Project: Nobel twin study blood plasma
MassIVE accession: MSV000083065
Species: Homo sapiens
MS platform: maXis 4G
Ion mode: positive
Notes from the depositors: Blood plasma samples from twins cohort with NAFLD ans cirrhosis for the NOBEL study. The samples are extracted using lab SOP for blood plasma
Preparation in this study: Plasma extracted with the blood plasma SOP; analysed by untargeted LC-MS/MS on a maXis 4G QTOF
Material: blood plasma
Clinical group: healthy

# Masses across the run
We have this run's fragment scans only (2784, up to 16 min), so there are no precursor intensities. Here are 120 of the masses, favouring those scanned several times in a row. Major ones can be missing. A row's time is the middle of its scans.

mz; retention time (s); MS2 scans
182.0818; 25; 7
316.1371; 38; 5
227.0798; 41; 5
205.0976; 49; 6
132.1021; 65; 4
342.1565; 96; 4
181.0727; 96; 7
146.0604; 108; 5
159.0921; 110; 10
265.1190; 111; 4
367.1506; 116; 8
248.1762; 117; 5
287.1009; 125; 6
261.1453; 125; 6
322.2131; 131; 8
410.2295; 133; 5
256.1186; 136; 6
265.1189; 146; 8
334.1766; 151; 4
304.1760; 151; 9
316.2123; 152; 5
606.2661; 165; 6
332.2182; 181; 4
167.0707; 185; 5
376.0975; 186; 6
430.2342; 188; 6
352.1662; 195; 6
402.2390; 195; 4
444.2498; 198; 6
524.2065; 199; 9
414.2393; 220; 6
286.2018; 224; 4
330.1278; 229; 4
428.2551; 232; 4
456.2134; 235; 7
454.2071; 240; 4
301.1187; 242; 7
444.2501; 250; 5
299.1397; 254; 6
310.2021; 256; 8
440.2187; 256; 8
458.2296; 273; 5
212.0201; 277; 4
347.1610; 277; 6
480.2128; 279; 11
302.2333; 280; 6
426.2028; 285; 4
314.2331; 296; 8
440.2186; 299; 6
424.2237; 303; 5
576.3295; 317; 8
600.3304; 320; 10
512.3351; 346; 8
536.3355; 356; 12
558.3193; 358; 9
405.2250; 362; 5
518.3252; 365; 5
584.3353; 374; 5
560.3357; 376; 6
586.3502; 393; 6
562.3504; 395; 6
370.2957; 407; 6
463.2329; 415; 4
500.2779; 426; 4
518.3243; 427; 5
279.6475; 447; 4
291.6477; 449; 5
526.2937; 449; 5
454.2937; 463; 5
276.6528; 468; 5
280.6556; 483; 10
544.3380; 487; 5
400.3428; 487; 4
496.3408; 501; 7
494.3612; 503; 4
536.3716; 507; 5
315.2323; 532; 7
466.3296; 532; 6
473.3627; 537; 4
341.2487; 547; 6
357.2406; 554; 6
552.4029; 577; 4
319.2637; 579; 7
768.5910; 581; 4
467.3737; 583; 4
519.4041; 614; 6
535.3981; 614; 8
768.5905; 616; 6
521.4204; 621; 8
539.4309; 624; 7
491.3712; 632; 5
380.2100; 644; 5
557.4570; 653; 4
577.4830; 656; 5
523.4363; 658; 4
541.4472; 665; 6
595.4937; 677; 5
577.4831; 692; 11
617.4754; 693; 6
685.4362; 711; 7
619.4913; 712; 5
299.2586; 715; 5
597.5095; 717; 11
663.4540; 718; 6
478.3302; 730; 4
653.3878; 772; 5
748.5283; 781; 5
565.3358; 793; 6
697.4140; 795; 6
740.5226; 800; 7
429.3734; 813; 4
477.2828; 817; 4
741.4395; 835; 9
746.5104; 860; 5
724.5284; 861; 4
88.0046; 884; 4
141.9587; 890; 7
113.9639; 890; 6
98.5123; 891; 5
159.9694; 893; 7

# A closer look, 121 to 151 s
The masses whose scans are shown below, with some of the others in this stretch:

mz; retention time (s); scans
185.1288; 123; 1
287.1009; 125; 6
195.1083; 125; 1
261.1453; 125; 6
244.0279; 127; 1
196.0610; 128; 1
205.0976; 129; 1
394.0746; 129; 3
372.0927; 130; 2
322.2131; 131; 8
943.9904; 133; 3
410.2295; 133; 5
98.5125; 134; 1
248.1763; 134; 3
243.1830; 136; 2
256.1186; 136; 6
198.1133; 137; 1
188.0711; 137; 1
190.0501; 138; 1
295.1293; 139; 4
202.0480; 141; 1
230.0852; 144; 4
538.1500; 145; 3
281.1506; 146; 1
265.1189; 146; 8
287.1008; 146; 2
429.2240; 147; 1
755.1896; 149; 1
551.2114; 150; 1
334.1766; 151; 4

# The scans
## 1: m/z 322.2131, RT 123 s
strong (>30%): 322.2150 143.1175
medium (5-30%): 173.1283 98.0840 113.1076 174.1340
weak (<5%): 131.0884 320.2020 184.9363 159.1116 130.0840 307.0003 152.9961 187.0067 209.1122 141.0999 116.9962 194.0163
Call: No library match. Formula: undetermined. Fragments with one fitting formula: 173.1283 C8H17N2O2+, 113.1076 C6H13N2+.

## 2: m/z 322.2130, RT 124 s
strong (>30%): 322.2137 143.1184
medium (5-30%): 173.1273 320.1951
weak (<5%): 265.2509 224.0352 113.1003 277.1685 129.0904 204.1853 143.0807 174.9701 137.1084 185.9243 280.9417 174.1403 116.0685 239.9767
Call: Tentative composition C17H28N3O3+. Confidence 0.54.
Assigned peaks: 129.0904 = C7H13O2+ loss of C10H15N3O; 137.1084 = C8H13N2+ loss of C9H15NO3; 143.1184 = C7H15N2O+ loss of C10H13NO2; 322.2137 = C17H28N3O3+ precursor

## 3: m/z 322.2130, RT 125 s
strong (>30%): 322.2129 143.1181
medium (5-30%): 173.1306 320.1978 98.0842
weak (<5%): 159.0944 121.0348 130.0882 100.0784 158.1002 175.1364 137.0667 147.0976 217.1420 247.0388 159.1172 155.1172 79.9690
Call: Likely O-Desarylranolazine, Cc1cccc(C)c1NC(=O)CN1CCN(CC(O)CO)CC1 (C17H27N3O3, [M+H]+).

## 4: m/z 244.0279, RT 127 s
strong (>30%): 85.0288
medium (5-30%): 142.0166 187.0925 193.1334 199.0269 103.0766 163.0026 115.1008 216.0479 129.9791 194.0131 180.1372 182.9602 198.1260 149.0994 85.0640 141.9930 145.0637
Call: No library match. Ranked ion formulas (unconfirmed): C9H10NO5S+, score 0.14. Fragments with one fitting formula: 85.0288 C4H5O2+.

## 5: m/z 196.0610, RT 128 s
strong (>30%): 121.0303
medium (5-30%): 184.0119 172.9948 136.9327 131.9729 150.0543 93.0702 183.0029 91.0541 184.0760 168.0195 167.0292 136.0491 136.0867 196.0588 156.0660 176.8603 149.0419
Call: The ion is C9H10NO4+. This scan alone may not settle the call. Some main peaks are unassigned, so the spectrum may be mixed.

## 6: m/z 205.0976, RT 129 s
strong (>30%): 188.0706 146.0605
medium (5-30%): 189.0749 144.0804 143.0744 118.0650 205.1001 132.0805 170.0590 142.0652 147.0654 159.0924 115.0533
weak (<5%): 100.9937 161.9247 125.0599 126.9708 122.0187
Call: Likely Tryptophan, NC(Cc1c[nH]c2ccccc12)C(=O)O (C11H12N2O2, [M+H]+). Confidence 0.81. Likely class: Indoles and derivatives.
Assigned peaks: 118.0650 = C8H8N+ loss of C3H5NO2; 125.0599 = C7H9O2+ loss of C4H4N2; 132.0805 = C9H10N+ loss of C2H3NO2; 142.0652 = C10H8N+ loss of CH5NO2; 144.0804 = C10H10N+ loss of CH3NO2; 146.0605 = C9H8NO+ loss of C2H5NO; 159.0924 = C10H11N2+ tryptophan immonium; 188.0706 = C11H10NO2+ loss of NH3
Chance of each structure for C11H12N2O2 [M+H]+: 0.81 Tryptophan, NC(Cc1c[nH]c2ccccc12)C(=O)O; 0.19 not listed

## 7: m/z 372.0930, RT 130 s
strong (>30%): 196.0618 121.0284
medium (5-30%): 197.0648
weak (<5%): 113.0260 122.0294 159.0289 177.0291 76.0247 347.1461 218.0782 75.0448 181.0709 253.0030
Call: Tentative composition C15H18NO10+. This scan alone may not settle the call.

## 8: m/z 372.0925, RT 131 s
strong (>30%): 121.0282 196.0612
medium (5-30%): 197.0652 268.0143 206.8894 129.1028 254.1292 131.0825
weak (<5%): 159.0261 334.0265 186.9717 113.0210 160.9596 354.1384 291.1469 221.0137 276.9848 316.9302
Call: Ion C15H18NO10+, likely [M+H]+ of C15H17NO10; structure open. Confidence 0.78.
Assigned peaks: 121.0282 = C7H5O2+; 196.0612 = C9H10NO4+ loss of C6H8O6
Chance of each structure for C15H17NO10 [M+H]+: 0.19 salicyluric beta-glucuronide, O=C(CNC(=O)c1ccccc1O)OC1OC(C(=O)O)C(O)C(O)C1O; 0.08 O=C(O)CNC(=O)c1ccccc1OC1OC(C(=O)O)C(O)C(O)C1O; 0.05 O=C(O)CNC(=O)c1ccc(OC2OC(C(=O)O)C(O)C(O)C2O)cc1 (in silico); 0.68 not listed

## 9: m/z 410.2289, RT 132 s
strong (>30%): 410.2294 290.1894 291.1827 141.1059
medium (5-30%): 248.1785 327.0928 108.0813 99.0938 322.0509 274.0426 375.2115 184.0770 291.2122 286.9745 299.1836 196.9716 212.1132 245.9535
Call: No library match. Formula: undetermined. Fragments with one fitting formula: 108.0813 C7H10N+.

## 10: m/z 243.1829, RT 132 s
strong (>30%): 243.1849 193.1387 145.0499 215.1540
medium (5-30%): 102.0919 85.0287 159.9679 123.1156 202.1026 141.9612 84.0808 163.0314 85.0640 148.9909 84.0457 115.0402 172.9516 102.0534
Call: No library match. Formula: undetermined. Fragments with one fitting formula: 102.0919 C5H12NO+, 84.0808 C5H10N+.

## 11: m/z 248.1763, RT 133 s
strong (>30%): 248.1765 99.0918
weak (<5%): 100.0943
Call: Tentative composition C14H22N3O+. Confidence 0.55. Likely class: Carboxylic acids and derivatives.
Assigned peaks: 99.0918 = C5H11N2+ loss of C9H11NO
Chance of each structure for C14H21N3O [M+H]+: 0.41 N-(2,6-dimethylphenyl)-2-piperazin-1-ylacetamide, Cc1cccc(C)c1NC(=O)CN1CCNCC1; 0.59 not listed

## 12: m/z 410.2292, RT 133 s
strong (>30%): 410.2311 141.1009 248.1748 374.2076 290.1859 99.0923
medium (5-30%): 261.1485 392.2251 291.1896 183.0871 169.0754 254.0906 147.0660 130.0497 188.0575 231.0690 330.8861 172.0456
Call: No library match. Formula: undetermined. Precursor loses 2 H2O to 374.2076. Fragments with one fitting formula: 130.0497 C5H8NO3+, 99.0923 C5H11N2+.

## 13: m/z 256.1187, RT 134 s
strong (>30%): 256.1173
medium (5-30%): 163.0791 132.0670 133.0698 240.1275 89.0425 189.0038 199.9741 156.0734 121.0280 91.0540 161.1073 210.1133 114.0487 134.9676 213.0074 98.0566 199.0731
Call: Tentative composition C12H18NO5+. This scan alone may not settle the call.

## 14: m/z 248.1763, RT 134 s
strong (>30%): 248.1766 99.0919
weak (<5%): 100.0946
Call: Tentative composition C14H22N3O+. Confidence 0.55. Likely class: Carboxylic acids and derivatives.
Assigned peaks: 99.0919 = C5H11N2+ loss of C9H11NO; 248.1766 = C14H22N3O+ precursor
Chance of each structure for C14H21N3O [M+H]+: 0.41 N-(2,6-dimethylphenyl)-2-piperazin-1-ylacetamide, Cc1cccc(C)c1NC(=O)CN1CCNCC1; 0.59 not listed

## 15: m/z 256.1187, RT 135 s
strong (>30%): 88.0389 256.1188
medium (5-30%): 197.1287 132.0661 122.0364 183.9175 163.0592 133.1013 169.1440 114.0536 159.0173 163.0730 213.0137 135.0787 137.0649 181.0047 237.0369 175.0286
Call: Tentative composition C12H18NO5+. This scan alone may not settle the call.

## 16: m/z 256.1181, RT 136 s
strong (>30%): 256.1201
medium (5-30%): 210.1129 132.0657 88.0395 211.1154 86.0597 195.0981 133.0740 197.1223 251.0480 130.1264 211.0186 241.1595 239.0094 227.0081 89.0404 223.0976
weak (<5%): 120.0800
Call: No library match. Ranked ion formulas (unconfirmed): C12H18NO5+, score 0.86. If right, neutral C12H17NO5, [M+H]+. Under C12H18NO5+: peaks explained: 210.1129 C11H16NO3+, 132.0657 C5H10NO3+, 88.0395 C3H6NO2+, 86.0597 C4H8NO+. Precursor loses CH2O2 to 210.1129.

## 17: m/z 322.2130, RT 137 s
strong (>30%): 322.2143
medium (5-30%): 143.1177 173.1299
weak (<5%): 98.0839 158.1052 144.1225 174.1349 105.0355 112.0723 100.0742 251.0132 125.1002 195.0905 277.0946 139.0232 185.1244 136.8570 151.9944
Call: Ion C17H28N3O3+, likely [M+H]+ of C17H27N3O3; structure open. This scan alone may not settle the call. Confidence 0.84.
Assigned peaks: 143.1177 = C7H15N2O+ loss of C10H13NO2; 322.2143 = C17H28N3O3+ precursor
Chance of each structure for C17H27N3O3 [M+H]+: 0.31 O-Desarylranolazine, Cc1cccc(C)c1NC(=O)CN1CCN(CC(O)CO)CC1; 0.69 not listed

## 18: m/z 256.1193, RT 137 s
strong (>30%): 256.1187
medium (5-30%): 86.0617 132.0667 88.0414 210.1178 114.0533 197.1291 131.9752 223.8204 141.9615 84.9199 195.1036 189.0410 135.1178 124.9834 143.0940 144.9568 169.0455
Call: Tentative composition C12H18NO5+. This scan alone may not settle the call.

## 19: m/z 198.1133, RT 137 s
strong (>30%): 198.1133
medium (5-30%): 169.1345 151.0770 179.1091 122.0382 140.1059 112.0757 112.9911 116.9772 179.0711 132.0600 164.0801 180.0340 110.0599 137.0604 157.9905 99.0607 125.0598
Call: Tentative composition C10H16NO3+. Possibly formed in the source.

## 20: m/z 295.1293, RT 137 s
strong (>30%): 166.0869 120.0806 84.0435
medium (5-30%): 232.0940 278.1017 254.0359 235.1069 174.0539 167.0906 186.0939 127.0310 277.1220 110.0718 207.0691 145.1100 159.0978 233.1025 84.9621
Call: Tentatively Glutamylphenylalanine, NC(CCC(=O)NC(Cc1ccccc1)C(=O)O)C(=O)O (C14H18N2O5, [M+H]+).

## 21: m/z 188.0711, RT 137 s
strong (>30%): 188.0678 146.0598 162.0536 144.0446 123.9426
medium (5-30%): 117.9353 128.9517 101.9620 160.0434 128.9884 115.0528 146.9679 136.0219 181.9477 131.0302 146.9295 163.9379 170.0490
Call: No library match. Formula: undetermined. Precursor loses C2H2O to 146.0598. Fragments with one fitting formula: 146.0598 C9H8NO+.

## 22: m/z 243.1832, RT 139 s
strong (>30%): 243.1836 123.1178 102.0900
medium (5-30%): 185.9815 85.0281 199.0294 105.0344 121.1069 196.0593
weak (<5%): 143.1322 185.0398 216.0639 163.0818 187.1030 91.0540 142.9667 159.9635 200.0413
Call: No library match. Formula: undetermined. Fragments with one fitting formula: 91.0540 C7H7+.

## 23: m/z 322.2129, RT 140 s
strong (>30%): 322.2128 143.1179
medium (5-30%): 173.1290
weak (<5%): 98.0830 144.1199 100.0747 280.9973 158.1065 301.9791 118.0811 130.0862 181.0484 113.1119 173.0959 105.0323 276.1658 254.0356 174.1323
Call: Tentatively O-Desarylranolazine, Cc1cccc(C)c1NC(=O)CN1CCN(CC(O)CO)CC1 (C17H27N3O3, [M+H]+). This scan alone may not settle the call. Confidence 0.56.
Assigned peaks: 130.0862 = C6H12NO2+ loss of C11H16N2O; 143.1179 = C7H15N2O+ loss of C10H13NO2; 173.1290 = C8H17N2O2+ loss of C9H11NO; 322.2128 = C17H28N3O3+ precursor
Chance of each structure for C17H27N3O3 [M+H]+: 0.56 O-Desarylranolazine, Cc1cccc(C)c1NC(=O)CN1CCN(CC(O)CO)CC1; 0.44 not listed

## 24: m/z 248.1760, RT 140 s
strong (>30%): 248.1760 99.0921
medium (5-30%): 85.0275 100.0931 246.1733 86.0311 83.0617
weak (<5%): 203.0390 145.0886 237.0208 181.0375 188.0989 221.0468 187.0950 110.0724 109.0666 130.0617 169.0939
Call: Tentative composition C14H22N3O+. Confidence 0.58. Likely class: Carboxylic acids and derivatives.
Assigned peaks: 99.0921 = C5H11N2+ loss of C9H11NO; 110.0724 = C5H8N3+ loss of C9H14O
Chance of each structure for C14H21N3O [M+H]+: 0.44 N-(2,6-dimethylphenyl)-2-piperazin-1-ylacetamide, Cc1cccc(C)c1NC(=O)CN1CCNCC1; 0.56 not listed

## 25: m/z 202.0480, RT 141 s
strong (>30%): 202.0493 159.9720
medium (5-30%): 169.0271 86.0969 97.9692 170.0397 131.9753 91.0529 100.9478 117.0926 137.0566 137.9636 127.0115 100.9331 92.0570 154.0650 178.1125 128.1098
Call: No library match. Formula: undetermined.

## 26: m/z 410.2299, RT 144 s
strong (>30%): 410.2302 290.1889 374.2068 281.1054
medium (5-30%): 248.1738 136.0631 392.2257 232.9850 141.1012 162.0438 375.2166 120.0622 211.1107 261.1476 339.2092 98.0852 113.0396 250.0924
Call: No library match. Formula: undetermined.

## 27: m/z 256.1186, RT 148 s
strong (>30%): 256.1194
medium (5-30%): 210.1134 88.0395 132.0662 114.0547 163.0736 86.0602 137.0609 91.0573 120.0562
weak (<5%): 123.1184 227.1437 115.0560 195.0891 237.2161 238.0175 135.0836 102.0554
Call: Tentative composition C12H18NO5+. Confidence 0.80.
Assigned peaks: 86.0602 = C4H8NO+ loss of C8H10O4; 88.0395 = C3H6NO2+ loss of C9H12O3; 102.0554 = C4H8NO2+ loss of C8H10O3; 114.0547 = C5H8NO2+ loss of C7H10O3; 120.0562 = C8H8O+•; 132.0662 = C5H10NO3+ loss of C7H8O2; 137.0609 = C8H9O2+ loss of C4H9NO3; 195.0891 = C10H13NO3+•; 210.1134 = C11H16NO3+ loss of CH2O2; 256.1194 = C12H18NO5+ precursor

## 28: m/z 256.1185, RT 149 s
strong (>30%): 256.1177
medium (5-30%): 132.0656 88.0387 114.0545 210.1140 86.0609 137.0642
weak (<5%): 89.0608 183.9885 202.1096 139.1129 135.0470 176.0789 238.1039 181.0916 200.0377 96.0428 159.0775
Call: Tentative composition C12H18NO5+. Confidence 0.84.
Assigned peaks: 86.0609 = C4H8NO+ loss of C8H10O4; 88.0387 = C3H6NO2+ loss of C9H12O3; 89.0608 = C4H9O2+ loss of C8H9NO3; 114.0545 = C5H8NO2+ loss of C7H10O3; 132.0656 = C5H10NO3+ loss of C7H8O2; 139.1129 = C9H15O+ loss of C3H3NO4; 256.1177 = C12H18NO5+ precursor

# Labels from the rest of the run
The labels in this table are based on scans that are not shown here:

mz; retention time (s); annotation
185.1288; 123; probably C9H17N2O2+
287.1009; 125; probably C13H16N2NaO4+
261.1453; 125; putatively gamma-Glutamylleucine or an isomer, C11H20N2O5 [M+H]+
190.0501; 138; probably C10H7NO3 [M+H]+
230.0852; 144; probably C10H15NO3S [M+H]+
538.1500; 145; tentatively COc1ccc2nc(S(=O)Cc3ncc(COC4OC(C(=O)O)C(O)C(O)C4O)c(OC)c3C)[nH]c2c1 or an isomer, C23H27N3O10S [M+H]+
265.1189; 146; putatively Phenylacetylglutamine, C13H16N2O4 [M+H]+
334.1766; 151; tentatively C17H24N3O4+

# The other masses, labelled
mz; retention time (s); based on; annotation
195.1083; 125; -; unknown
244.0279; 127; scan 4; unknown
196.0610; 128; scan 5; probably C9H10NO4+ (the spectrum may be mixed)
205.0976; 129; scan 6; likely Tryptophan, C11H12N2O2 [M+H]+
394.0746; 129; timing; probably [M+Na]+ of the molecule that gives 372.0927 (C15H17NO10)
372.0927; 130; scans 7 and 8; probably C15H17NO10 [M+H]+
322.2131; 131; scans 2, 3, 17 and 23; likely O-Desarylranolazine, C17H27N3O3 [M+H]+
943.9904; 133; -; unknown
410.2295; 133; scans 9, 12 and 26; unknown
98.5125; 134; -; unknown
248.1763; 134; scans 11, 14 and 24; tentatively C14H22N3O+
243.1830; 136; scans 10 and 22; unknown
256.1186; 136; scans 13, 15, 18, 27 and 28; tentatively C12H18NO5+
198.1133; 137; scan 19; tentatively C10H16NO3+
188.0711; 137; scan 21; unknown
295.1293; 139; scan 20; tentatively Glutamylphenylalanine, C14H18N2O5 [M+H]+
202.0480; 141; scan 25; unknown
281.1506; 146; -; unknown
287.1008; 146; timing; probably [M+Na]+ of the molecule that gives 265.1189 (putatively Phenylacetylglutamine)
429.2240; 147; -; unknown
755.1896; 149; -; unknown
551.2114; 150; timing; probably [2M+Na]+ of the molecule that gives 265.1189 (putatively Phenylacetylglutamine)

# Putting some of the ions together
- At 130 s, 2 masses probably come from one molecule, C15H17NO10: 372.0927 [M+H]+ and 394.0746 [M+Na]+.
- At 146 s, 3 masses probably come from one molecule, putatively Phenylacetylglutamine (C13H16N2O4): 265.1189 [M+H]+, 287.1008 [M+Na]+ and 551.2114 [2M+Na]+.